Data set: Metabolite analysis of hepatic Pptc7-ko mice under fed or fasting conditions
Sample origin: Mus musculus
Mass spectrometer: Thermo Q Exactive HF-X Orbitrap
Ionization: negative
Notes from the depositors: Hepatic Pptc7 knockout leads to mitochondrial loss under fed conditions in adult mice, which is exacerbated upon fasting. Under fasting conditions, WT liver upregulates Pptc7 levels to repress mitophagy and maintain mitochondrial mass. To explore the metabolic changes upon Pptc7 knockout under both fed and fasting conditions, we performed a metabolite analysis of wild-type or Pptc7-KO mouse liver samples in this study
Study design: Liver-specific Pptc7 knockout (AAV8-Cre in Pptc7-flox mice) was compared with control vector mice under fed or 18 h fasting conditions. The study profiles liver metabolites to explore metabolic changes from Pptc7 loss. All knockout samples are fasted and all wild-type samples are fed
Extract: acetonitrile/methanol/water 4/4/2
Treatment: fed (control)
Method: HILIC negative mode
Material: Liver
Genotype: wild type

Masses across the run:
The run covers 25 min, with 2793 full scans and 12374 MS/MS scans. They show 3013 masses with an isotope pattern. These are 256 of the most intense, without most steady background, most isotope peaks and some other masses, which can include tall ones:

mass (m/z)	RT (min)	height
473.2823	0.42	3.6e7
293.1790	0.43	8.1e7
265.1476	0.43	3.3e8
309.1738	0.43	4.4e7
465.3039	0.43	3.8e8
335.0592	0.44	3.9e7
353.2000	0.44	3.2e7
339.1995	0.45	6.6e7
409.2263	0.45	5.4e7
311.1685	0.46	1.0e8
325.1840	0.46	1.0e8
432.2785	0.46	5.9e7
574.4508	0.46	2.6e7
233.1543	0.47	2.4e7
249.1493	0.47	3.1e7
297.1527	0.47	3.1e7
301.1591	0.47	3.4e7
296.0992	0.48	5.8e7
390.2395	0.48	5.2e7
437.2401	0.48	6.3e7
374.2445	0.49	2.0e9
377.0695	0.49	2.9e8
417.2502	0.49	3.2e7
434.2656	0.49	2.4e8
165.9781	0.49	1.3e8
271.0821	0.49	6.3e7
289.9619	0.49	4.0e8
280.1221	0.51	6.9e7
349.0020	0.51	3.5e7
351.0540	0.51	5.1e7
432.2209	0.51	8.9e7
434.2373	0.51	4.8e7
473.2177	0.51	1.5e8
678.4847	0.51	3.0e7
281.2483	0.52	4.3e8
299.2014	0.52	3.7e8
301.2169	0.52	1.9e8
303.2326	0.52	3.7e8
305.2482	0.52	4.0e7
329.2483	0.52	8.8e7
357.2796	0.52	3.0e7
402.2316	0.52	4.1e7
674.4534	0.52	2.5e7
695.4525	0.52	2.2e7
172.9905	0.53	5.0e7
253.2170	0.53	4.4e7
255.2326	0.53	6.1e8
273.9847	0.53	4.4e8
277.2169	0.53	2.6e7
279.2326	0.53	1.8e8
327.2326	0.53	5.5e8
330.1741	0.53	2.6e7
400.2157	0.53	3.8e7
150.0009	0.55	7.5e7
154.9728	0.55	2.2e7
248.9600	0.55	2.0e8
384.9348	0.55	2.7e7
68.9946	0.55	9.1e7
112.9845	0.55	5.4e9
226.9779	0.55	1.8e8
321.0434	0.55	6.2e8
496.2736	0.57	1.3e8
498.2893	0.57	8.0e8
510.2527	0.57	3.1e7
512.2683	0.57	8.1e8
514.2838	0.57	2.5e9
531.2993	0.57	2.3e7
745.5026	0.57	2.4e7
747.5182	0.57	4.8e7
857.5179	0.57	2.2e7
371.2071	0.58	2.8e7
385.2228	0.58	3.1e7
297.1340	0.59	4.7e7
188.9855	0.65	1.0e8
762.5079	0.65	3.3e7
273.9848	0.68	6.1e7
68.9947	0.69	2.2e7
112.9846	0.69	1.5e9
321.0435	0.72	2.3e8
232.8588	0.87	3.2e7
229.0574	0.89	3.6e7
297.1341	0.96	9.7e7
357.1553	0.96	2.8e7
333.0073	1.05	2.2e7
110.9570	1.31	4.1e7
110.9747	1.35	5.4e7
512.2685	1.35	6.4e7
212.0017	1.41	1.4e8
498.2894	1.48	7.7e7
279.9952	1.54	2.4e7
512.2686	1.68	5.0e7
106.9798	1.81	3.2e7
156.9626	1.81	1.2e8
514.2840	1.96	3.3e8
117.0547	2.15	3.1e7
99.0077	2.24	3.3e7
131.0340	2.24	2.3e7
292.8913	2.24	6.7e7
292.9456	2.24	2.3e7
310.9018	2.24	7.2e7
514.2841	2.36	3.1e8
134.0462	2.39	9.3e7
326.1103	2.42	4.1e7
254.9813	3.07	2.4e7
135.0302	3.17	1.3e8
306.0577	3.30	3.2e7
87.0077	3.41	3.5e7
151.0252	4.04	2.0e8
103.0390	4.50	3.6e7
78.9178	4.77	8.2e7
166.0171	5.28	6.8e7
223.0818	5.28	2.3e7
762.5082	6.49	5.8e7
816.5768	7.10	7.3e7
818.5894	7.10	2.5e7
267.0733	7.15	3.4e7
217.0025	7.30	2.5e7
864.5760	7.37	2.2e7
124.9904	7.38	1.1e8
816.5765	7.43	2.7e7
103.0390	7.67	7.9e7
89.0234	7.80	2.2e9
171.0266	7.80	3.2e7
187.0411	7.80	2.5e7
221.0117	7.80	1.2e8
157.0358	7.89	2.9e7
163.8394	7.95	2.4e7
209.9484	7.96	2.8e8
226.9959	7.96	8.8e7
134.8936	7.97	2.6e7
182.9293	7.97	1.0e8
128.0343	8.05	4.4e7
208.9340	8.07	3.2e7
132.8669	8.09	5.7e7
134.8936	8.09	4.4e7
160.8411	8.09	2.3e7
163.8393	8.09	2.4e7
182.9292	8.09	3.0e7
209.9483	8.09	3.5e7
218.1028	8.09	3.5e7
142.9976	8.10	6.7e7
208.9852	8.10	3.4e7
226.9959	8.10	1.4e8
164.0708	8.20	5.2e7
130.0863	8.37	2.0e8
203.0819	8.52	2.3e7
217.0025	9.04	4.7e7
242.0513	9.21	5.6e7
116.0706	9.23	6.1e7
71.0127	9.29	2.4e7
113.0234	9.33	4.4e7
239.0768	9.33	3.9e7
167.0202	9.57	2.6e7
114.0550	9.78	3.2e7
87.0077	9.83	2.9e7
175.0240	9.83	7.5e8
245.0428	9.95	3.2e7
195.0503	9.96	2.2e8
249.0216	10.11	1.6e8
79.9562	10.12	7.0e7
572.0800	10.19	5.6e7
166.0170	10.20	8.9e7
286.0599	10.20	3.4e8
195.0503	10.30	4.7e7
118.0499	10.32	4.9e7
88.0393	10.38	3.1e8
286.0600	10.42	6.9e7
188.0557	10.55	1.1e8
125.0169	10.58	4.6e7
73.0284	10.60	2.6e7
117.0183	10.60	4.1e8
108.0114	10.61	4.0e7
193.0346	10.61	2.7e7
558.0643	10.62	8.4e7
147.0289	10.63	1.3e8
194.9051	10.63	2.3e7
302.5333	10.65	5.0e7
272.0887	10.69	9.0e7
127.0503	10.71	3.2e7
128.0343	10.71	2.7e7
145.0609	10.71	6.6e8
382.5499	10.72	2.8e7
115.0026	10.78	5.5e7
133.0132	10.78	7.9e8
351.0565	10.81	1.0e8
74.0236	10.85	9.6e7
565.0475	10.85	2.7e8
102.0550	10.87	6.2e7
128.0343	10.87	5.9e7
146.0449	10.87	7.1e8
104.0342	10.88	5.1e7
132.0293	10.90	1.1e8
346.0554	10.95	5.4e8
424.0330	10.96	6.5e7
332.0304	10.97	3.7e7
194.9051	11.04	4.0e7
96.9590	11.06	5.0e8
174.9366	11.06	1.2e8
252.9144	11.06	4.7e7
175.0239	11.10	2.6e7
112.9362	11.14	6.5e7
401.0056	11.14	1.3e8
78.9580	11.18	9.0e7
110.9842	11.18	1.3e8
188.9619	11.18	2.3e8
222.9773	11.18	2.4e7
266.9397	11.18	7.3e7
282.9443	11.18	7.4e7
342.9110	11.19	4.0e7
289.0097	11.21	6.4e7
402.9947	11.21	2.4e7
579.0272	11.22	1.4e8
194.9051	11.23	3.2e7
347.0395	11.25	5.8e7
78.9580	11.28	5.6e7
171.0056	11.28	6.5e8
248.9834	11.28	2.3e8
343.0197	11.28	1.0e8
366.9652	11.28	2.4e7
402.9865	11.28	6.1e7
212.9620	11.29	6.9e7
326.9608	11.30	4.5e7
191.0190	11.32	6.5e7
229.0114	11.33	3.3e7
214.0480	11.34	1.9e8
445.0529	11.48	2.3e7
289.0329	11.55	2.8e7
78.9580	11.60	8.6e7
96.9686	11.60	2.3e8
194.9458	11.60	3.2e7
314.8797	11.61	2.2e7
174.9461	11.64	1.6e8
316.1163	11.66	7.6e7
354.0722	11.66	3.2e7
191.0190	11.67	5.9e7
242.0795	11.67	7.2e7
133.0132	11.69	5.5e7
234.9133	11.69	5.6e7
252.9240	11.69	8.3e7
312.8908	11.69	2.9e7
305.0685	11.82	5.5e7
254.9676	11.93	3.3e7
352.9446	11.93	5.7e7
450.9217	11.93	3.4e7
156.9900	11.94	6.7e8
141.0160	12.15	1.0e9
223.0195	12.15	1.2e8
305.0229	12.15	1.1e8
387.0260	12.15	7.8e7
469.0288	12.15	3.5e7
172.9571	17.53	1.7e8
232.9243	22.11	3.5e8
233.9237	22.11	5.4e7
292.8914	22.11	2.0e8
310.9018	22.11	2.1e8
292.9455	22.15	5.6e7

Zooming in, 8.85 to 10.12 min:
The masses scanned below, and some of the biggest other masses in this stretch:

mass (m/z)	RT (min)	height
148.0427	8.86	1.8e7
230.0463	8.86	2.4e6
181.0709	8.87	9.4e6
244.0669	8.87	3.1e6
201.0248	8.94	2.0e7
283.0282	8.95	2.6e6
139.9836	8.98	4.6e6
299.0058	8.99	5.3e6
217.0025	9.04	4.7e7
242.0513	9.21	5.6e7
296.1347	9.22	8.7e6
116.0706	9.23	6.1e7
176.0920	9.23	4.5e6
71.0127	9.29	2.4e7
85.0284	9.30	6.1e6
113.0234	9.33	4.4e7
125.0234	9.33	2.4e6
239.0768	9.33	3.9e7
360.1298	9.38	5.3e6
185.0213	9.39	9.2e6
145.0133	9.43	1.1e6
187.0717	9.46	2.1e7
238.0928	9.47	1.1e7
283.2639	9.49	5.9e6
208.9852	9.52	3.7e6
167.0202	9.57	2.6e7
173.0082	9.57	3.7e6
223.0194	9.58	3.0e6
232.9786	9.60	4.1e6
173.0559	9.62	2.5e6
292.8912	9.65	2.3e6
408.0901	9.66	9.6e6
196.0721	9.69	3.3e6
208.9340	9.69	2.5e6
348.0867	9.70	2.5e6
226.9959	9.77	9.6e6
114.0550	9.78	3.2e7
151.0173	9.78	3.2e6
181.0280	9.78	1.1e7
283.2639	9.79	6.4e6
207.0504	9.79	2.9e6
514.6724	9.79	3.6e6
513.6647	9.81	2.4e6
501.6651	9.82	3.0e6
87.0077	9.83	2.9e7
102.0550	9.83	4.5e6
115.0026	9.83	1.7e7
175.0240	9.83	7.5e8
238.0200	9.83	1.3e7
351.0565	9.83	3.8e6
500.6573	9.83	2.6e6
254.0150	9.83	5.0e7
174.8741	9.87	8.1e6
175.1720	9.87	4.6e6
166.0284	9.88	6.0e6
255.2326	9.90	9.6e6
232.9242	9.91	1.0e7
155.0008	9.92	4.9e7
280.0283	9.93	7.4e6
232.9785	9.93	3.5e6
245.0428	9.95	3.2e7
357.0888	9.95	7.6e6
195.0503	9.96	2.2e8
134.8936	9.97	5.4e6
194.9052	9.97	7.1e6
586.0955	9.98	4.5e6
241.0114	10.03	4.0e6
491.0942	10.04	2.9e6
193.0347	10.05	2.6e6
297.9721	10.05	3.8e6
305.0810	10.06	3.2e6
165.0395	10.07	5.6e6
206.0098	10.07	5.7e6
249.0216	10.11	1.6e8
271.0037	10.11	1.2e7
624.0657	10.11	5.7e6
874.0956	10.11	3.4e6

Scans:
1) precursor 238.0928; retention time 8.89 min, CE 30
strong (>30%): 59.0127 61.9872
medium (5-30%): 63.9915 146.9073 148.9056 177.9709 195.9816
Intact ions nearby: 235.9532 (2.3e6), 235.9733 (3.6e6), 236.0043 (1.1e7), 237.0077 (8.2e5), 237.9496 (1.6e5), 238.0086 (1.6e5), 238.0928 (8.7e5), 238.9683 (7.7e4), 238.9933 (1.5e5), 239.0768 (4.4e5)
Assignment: Ion formula C8H16NO7-; adduct and structure open. This scan alone may not settle the call.
Peak formulas, by exact mass: 59.0127 C2H3O2-

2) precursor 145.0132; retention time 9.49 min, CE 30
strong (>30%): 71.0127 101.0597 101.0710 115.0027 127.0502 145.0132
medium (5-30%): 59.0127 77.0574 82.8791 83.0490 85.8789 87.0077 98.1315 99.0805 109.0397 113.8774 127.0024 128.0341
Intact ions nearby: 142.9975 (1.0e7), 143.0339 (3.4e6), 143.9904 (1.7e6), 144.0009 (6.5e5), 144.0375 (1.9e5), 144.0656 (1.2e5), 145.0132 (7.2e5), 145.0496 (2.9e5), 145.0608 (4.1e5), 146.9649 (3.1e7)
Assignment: Tentative composition C5H5O5-. This scan alone may not settle the call. The spectrum may be mixed.

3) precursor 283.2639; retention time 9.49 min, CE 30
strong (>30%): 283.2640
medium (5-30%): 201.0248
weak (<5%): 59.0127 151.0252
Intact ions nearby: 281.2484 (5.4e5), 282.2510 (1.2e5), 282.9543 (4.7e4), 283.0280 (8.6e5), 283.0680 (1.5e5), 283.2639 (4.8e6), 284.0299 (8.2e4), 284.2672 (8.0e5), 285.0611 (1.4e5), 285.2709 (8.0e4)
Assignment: Ion formula C18H35O2-; adduct and structure open.

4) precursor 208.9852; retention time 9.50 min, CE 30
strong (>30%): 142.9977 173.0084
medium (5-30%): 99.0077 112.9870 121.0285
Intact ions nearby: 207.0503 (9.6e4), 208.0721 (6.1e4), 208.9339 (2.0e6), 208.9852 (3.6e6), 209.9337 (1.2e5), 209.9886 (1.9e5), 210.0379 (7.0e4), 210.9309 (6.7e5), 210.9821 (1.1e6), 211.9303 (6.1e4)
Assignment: Likely Dehydroascorbic acid, O=C1OC(C(O)CO)C(=O)C1=O (C6H6O6, [M+Cl]-).
Peak formulas, by exact mass: 173.0084 C6H5O6-; 142.9977 C5H3O5-; 112.9870 C4HO4-; 99.0077 C4H3O3-
Possible structures for C6H6O6 [M+Cl]- (probability): Dehydroascorbic acid, O=C1OC(C(O)CO)C(=O)C1=O (80%); something else (20%)

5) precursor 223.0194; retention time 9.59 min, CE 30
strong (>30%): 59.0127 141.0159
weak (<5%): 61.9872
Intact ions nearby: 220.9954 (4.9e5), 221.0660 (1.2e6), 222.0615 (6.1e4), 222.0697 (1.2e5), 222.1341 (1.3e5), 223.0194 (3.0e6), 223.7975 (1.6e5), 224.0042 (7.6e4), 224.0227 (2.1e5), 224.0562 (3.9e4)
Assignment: Probably not a sample metabolite as such: salt cluster ion, C6H9O6Na2-.

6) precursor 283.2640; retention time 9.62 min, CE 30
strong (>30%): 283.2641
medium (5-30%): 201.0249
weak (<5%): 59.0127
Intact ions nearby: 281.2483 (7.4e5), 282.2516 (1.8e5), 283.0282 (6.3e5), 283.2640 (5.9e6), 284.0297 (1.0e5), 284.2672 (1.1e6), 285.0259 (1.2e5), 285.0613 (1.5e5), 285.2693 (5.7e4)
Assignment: Ion formula C18H35O2-; adduct and structure open.

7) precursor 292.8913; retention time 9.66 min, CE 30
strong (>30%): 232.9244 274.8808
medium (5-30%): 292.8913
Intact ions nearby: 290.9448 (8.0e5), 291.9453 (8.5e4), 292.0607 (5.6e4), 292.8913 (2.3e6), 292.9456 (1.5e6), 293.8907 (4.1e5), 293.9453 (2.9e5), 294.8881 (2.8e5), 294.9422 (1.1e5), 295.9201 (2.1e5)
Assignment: Reads as inorganic or metal-containing ion.

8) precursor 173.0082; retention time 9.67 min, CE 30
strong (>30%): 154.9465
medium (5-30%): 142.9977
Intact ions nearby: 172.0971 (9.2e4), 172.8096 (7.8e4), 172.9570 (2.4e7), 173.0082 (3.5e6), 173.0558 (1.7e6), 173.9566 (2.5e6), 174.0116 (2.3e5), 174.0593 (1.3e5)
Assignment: Ion formula C6H5O6-; adduct and structure open. This scan alone may not settle the call. Some main peaks are unassigned, so the spectrum may be mixed. The spectrum may be mixed.

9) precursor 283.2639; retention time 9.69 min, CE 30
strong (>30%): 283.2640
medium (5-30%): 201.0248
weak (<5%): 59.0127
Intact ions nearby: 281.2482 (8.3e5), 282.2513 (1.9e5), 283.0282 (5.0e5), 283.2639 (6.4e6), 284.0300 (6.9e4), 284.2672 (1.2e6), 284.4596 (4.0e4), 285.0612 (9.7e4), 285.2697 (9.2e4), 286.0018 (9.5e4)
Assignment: Ion formula C18H35O2-; adduct and structure open.

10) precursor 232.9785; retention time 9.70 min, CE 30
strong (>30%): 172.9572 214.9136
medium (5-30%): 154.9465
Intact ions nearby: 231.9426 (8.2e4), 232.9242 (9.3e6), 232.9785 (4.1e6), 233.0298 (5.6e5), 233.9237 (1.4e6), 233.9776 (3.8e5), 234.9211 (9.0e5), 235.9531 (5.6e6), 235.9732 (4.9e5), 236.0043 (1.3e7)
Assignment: Reads as inorganic or metal-containing ion. The spectrum may be mixed.

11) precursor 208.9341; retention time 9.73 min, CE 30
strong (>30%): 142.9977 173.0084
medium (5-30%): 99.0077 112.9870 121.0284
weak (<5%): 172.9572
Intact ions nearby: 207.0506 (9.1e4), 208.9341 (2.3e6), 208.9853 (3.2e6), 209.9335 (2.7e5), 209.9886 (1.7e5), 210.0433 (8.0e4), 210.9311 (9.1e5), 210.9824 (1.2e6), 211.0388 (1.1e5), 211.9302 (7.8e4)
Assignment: No formula scored well. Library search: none. The spectrum may be mixed.

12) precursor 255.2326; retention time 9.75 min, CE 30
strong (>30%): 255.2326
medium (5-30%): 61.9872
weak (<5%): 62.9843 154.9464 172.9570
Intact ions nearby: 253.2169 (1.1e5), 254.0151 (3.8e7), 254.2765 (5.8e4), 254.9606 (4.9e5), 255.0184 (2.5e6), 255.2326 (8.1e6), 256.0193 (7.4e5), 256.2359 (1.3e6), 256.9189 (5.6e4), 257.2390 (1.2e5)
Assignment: Ion formula C16H31O2-; adduct and structure open.

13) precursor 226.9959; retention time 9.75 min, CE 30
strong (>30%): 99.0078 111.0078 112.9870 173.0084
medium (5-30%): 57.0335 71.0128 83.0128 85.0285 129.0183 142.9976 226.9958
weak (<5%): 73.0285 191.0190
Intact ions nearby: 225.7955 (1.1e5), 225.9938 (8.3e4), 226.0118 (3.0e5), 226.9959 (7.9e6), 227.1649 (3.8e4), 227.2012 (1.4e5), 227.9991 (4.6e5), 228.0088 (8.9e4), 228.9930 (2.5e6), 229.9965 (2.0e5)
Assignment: C6H8ClO7-; most likely C6H9ClO7 as [M-H]-. No structure assigned.
Peak formulas, by exact mass: 226.9958 precursor; 191.0190 C6H7O7-; 173.0084 C6H5O6-; 142.9976 C5H3O5-; 129.0183 C5H5O4-; 112.9870 C4HO4-; 111.0078 C5H3O3-; 99.0078 C4H3O3-; 85.0285 C4H5O2-; 83.0128 C4H3O2-; 73.0285 C3H5O2-; 71.0128 C3H3O2-; 57.0335 C3H5O-
Possible structures (probability): O=C1OC(C(O)CO)C2(O)OC12O as [M+Cl]- (8%); 5-[(1S)-1,2-dihydroxyethyl]-4-hydroperoxyoxolane-2,3-dione, O=C1OC(C(O)CO)C(OO)C1=O as [M+Cl]- (7%); 5-[(1S)-1,2-dihydroxyethyl]-3,3-dihydroxyoxolane-2,4-dione, O=C1OC(C(O)CO)C(=O)C1(O)O as [M+Cl]- (6%); O=C(O)C(O)C(O)C(Cl)C(O)C(=O)O as [M-H]- (in silico) (4%); something else (75%)

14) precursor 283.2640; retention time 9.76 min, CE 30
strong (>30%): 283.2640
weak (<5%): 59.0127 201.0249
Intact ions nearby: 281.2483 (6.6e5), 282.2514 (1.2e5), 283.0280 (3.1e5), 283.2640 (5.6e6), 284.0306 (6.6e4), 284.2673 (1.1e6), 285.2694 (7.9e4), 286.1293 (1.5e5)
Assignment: Ion formula C18H35O2-; adduct and structure open.

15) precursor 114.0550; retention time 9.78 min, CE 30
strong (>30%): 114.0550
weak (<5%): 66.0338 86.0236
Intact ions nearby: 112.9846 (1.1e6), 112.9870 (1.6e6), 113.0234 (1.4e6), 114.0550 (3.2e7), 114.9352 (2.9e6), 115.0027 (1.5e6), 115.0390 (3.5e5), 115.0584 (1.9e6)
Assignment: C5H8NO2-; most likely C5H9NO2 as [M-H]-. No structure assigned. This scan alone may not settle the call.
Peak formulas, by exact mass: 114.0550 precursor; 86.0236 C3H4NO2-; 66.0338 C4H4N-

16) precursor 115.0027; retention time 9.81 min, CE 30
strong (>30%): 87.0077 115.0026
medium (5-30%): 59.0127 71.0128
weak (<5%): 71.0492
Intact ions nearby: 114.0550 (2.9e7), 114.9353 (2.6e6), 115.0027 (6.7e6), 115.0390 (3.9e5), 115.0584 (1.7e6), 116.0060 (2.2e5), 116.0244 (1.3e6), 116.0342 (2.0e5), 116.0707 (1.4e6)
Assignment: Tentative composition C4H3O4-. Another ion of the same compound would help confirm this.
Peak formulas, by exact mass: 115.0026 precursor; 87.0077 C3H3O3-; 71.0128 C3H3O2-; 59.0127 C2H3O2-

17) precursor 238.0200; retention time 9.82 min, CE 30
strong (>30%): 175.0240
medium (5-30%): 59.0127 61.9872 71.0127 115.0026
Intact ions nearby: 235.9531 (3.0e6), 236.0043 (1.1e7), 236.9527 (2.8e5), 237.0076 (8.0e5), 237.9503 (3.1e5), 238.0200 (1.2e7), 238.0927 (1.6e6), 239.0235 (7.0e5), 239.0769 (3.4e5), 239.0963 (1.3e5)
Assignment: Tentative composition C6H8NO9-.

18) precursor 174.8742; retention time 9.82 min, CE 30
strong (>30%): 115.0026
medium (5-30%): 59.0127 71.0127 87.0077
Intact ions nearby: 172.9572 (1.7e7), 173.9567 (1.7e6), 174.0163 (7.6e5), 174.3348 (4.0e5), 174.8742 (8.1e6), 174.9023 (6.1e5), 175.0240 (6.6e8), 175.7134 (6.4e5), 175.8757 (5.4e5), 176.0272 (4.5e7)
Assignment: No formula scored well. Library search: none. The spectrum may be mixed.

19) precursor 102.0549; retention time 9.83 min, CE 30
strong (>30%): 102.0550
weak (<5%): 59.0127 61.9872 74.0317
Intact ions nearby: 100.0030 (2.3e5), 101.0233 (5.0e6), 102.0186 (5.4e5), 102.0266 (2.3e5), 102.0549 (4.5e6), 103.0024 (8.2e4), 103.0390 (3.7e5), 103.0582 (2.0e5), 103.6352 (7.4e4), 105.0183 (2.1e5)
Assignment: Tentative composition C4H8NO2-.

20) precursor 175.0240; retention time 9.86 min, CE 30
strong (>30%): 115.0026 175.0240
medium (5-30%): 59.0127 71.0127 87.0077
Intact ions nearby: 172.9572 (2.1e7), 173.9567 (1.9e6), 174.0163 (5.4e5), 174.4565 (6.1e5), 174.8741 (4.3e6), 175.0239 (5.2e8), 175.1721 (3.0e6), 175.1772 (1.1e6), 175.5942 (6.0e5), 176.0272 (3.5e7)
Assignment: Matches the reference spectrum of Ascorbic acid. Formula C6H8O6, ion [M-H]-, structure O=C1OC(C(O)CO)C(O)=C1O. The spectrum does not separate it from OCC(O)c1oc(O)c(O)c1O.
Peak formulas, by exact mass: 175.0240 precursor; 115.0026 C4H3O4-; 87.0077 C3H3O3-; 71.0127 C3H3O2-; 59.0127 C2H3O2-

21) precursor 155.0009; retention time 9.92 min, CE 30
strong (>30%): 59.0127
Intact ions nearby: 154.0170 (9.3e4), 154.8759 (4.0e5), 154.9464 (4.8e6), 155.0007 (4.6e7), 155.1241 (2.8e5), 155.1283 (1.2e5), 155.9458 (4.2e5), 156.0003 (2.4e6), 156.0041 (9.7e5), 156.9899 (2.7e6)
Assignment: Candidate ion formulas, none certain: C3H7O5S-, score 0.68. If right, neutral C3H8O5S, [M-H]-. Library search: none.

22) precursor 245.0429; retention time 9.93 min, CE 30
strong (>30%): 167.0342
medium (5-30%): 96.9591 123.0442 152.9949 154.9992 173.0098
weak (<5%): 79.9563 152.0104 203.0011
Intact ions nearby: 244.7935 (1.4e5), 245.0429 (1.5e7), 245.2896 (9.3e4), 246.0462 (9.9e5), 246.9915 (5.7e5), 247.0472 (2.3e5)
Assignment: Ion formula C6H14O8P-; adduct and structure open. This scan alone may not settle the call.

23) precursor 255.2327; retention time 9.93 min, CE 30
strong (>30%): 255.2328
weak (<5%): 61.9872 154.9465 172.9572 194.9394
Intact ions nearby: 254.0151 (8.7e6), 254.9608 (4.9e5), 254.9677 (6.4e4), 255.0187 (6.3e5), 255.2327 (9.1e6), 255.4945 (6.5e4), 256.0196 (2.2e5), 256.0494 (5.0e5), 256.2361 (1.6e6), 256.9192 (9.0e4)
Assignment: Ion formula C16H31O2-; adduct and structure open.

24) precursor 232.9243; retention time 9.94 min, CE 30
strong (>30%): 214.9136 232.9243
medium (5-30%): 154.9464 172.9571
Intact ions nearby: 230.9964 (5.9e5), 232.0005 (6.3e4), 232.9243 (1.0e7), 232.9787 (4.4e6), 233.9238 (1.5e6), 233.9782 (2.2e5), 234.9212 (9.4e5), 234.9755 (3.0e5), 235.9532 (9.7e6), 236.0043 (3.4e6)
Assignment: Reads as inorganic or metal-containing ion.

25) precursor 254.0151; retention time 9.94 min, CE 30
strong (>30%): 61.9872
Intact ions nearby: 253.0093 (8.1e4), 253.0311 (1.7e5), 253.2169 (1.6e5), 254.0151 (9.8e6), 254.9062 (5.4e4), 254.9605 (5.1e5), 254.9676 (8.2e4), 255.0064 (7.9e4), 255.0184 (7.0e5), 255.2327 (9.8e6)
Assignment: Tentative composition C6H8NO10-.

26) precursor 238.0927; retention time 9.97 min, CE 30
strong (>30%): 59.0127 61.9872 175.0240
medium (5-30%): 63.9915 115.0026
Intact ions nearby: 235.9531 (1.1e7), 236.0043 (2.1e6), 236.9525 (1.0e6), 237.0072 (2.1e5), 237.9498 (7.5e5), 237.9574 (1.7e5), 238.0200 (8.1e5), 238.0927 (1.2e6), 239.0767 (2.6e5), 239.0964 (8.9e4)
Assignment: Tentative composition C8H16NO7-. This scan alone may not settle the call. The spectrum may be mixed.
Peak formulas, by exact mass: 175.0240 C6H7O6-; 115.0026 C4H3O4-; 59.0127 C2H3O2-

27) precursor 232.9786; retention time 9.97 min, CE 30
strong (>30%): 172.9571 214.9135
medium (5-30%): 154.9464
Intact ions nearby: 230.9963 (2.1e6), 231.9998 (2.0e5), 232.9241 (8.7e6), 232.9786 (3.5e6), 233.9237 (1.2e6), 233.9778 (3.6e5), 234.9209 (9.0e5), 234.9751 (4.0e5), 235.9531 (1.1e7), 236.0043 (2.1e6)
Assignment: Reads as inorganic or metal-containing ion. The spectrum may be mixed.

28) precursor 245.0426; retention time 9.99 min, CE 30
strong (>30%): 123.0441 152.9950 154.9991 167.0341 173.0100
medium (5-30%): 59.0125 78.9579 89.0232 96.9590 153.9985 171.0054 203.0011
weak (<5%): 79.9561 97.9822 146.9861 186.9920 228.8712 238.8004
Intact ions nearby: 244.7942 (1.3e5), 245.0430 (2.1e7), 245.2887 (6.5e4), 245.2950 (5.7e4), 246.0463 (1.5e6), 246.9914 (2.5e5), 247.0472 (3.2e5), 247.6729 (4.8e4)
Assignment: Tentative composition C6H14O8P-.

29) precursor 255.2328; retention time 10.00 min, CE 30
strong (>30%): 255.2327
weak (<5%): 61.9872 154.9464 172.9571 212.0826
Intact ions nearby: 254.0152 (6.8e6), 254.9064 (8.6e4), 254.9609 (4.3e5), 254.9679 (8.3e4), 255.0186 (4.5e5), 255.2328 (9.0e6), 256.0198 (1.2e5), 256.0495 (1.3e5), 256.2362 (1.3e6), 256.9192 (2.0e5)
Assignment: Ion formula C16H31O2-; adduct and structure open.

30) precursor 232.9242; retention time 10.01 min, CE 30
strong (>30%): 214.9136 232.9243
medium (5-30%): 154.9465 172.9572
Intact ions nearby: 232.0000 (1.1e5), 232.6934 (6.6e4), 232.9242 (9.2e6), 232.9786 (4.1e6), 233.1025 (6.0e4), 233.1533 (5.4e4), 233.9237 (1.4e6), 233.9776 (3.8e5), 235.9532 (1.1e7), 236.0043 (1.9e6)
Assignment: Reads as inorganic or metal-containing ion.

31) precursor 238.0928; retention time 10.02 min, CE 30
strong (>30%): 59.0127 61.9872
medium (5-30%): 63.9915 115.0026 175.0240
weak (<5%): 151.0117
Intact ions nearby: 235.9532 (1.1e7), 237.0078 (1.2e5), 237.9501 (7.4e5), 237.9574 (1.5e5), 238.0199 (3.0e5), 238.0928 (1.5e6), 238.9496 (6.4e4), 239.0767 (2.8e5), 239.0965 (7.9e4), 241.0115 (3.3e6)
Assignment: Tentative composition C8H16NO7-. This scan alone may not settle the call.
Peak formulas, by exact mass: 175.0240 C6H7O6-; 115.0026 C4H3O4-; 59.0127 C2H3O2-

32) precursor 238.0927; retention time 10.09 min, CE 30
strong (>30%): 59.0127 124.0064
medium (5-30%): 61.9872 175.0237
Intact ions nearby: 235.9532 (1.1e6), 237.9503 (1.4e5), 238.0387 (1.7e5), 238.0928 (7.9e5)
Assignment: Tentative composition C8H16NO7-. This scan alone may not settle the call.
Peak formulas, by exact mass: 175.0237 C6H7O6-; 59.0127 C2H3O2-

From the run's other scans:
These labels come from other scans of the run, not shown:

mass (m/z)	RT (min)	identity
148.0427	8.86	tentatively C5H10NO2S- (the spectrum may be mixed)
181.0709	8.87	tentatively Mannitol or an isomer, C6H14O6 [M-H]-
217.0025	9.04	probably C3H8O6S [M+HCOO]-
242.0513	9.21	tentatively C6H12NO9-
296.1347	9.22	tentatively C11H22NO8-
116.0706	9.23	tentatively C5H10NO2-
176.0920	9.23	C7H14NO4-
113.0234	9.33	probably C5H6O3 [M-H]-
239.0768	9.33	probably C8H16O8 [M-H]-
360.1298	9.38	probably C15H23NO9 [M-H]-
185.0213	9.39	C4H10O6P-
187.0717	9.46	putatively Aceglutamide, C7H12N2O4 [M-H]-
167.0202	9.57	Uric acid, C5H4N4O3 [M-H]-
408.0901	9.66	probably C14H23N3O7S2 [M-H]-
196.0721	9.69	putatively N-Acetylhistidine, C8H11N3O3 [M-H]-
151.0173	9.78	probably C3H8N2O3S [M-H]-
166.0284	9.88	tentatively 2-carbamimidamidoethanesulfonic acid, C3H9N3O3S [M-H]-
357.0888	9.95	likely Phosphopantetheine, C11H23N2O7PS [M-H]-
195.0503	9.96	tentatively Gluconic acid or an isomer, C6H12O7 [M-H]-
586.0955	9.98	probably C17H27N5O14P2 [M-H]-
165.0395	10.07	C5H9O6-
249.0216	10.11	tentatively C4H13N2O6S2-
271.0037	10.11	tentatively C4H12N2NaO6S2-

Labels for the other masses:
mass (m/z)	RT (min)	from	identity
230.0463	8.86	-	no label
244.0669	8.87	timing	probably [M+NO3]- of the molecule that gives 181.0709 (tentatively Mannitol or an isomer)
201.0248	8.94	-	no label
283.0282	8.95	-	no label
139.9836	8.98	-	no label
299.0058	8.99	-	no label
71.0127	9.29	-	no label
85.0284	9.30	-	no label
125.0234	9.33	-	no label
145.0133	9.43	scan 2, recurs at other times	tentatively C5H5O5- (the spectrum may be mixed) (perhaps background, or a peak's tail)
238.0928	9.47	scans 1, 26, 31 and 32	probably C8H16NO7-
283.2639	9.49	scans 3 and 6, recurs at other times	probably C18H35O2- (perhaps background, or a peak's tail)
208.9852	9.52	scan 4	likely Dehydroascorbic acid, C6H6O6 [M+Cl]-
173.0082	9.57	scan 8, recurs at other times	probably C6H5O6- (the spectrum may be mixed) (perhaps background, or a peak's tail)
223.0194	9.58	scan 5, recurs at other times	probably a salt cluster ion (perhaps background, or a peak's tail)
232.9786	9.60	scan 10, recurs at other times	probably an inorganic or metal-containing ion (perhaps background, or a peak's tail)
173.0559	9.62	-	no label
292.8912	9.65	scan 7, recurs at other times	probably an inorganic or metal-containing ion (perhaps background, or a peak's tail)
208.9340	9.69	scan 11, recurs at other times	no label (perhaps background, or a peak's tail)
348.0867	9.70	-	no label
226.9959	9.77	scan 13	probably C6H9ClO7 [M-H]-
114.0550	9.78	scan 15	probably C5H9NO2 [M-H]-
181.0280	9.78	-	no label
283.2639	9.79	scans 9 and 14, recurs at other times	probably C18H35O2- (perhaps background, or a peak's tail)
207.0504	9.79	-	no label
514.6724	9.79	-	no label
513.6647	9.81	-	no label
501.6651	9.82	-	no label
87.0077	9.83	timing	probably an in-source fragment of the molecule that gives 175.0240 (putatively Ascorbic acid or an isomer)
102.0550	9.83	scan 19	tentatively C4H8NO2-
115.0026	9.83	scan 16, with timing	C4H3O4-, probably an in-source fragment of the molecule that gives 175.0240 (putatively Ascorbic acid or an isomer)
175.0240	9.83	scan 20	putatively Ascorbic acid or an isomer, C6H8O6 [M-H]-
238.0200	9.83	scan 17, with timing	probably [M+NO3]- of the molecule that gives 175.0240 (putatively Ascorbic acid or an isomer)
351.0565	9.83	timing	probably [2M-H]- of the molecule that gives 175.0240 (putatively Ascorbic acid or an isomer)
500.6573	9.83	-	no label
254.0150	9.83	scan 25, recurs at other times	tentatively C6H8NO10- (perhaps background, or a peak's tail)
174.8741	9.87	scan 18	no label
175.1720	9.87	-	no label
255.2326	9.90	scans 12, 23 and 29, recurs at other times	probably C16H31O2- (perhaps background, or a peak's tail)
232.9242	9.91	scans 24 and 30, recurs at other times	probably an inorganic or metal-containing ion (perhaps background, or a peak's tail)
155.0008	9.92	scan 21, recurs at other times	no label (perhaps background, or a peak's tail)
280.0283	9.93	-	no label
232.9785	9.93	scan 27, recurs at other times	probably an inorganic or metal-containing ion (perhaps background, or a peak's tail)
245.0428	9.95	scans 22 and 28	probably C6H14O8P-
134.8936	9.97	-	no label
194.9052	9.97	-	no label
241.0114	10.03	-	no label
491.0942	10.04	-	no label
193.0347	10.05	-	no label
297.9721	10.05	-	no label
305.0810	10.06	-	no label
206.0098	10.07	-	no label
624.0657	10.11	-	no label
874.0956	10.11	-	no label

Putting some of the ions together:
- At 8.87 min, 2 masses probably come from one molecule, tentatively Mannitol or an isomer (C6H14O6): 181.0709 [M-H]- and 244.0669 [M+NO3]-.
- At 9.83 min, 5 masses probably come from one molecule, putatively Ascorbic acid or an isomer (C6H8O6): 175.0240 [M-H]-, 238.0200 [M+NO3]-, 351.0565 [2M-H]-, 87.0077 fragment and 115.0026 fragment.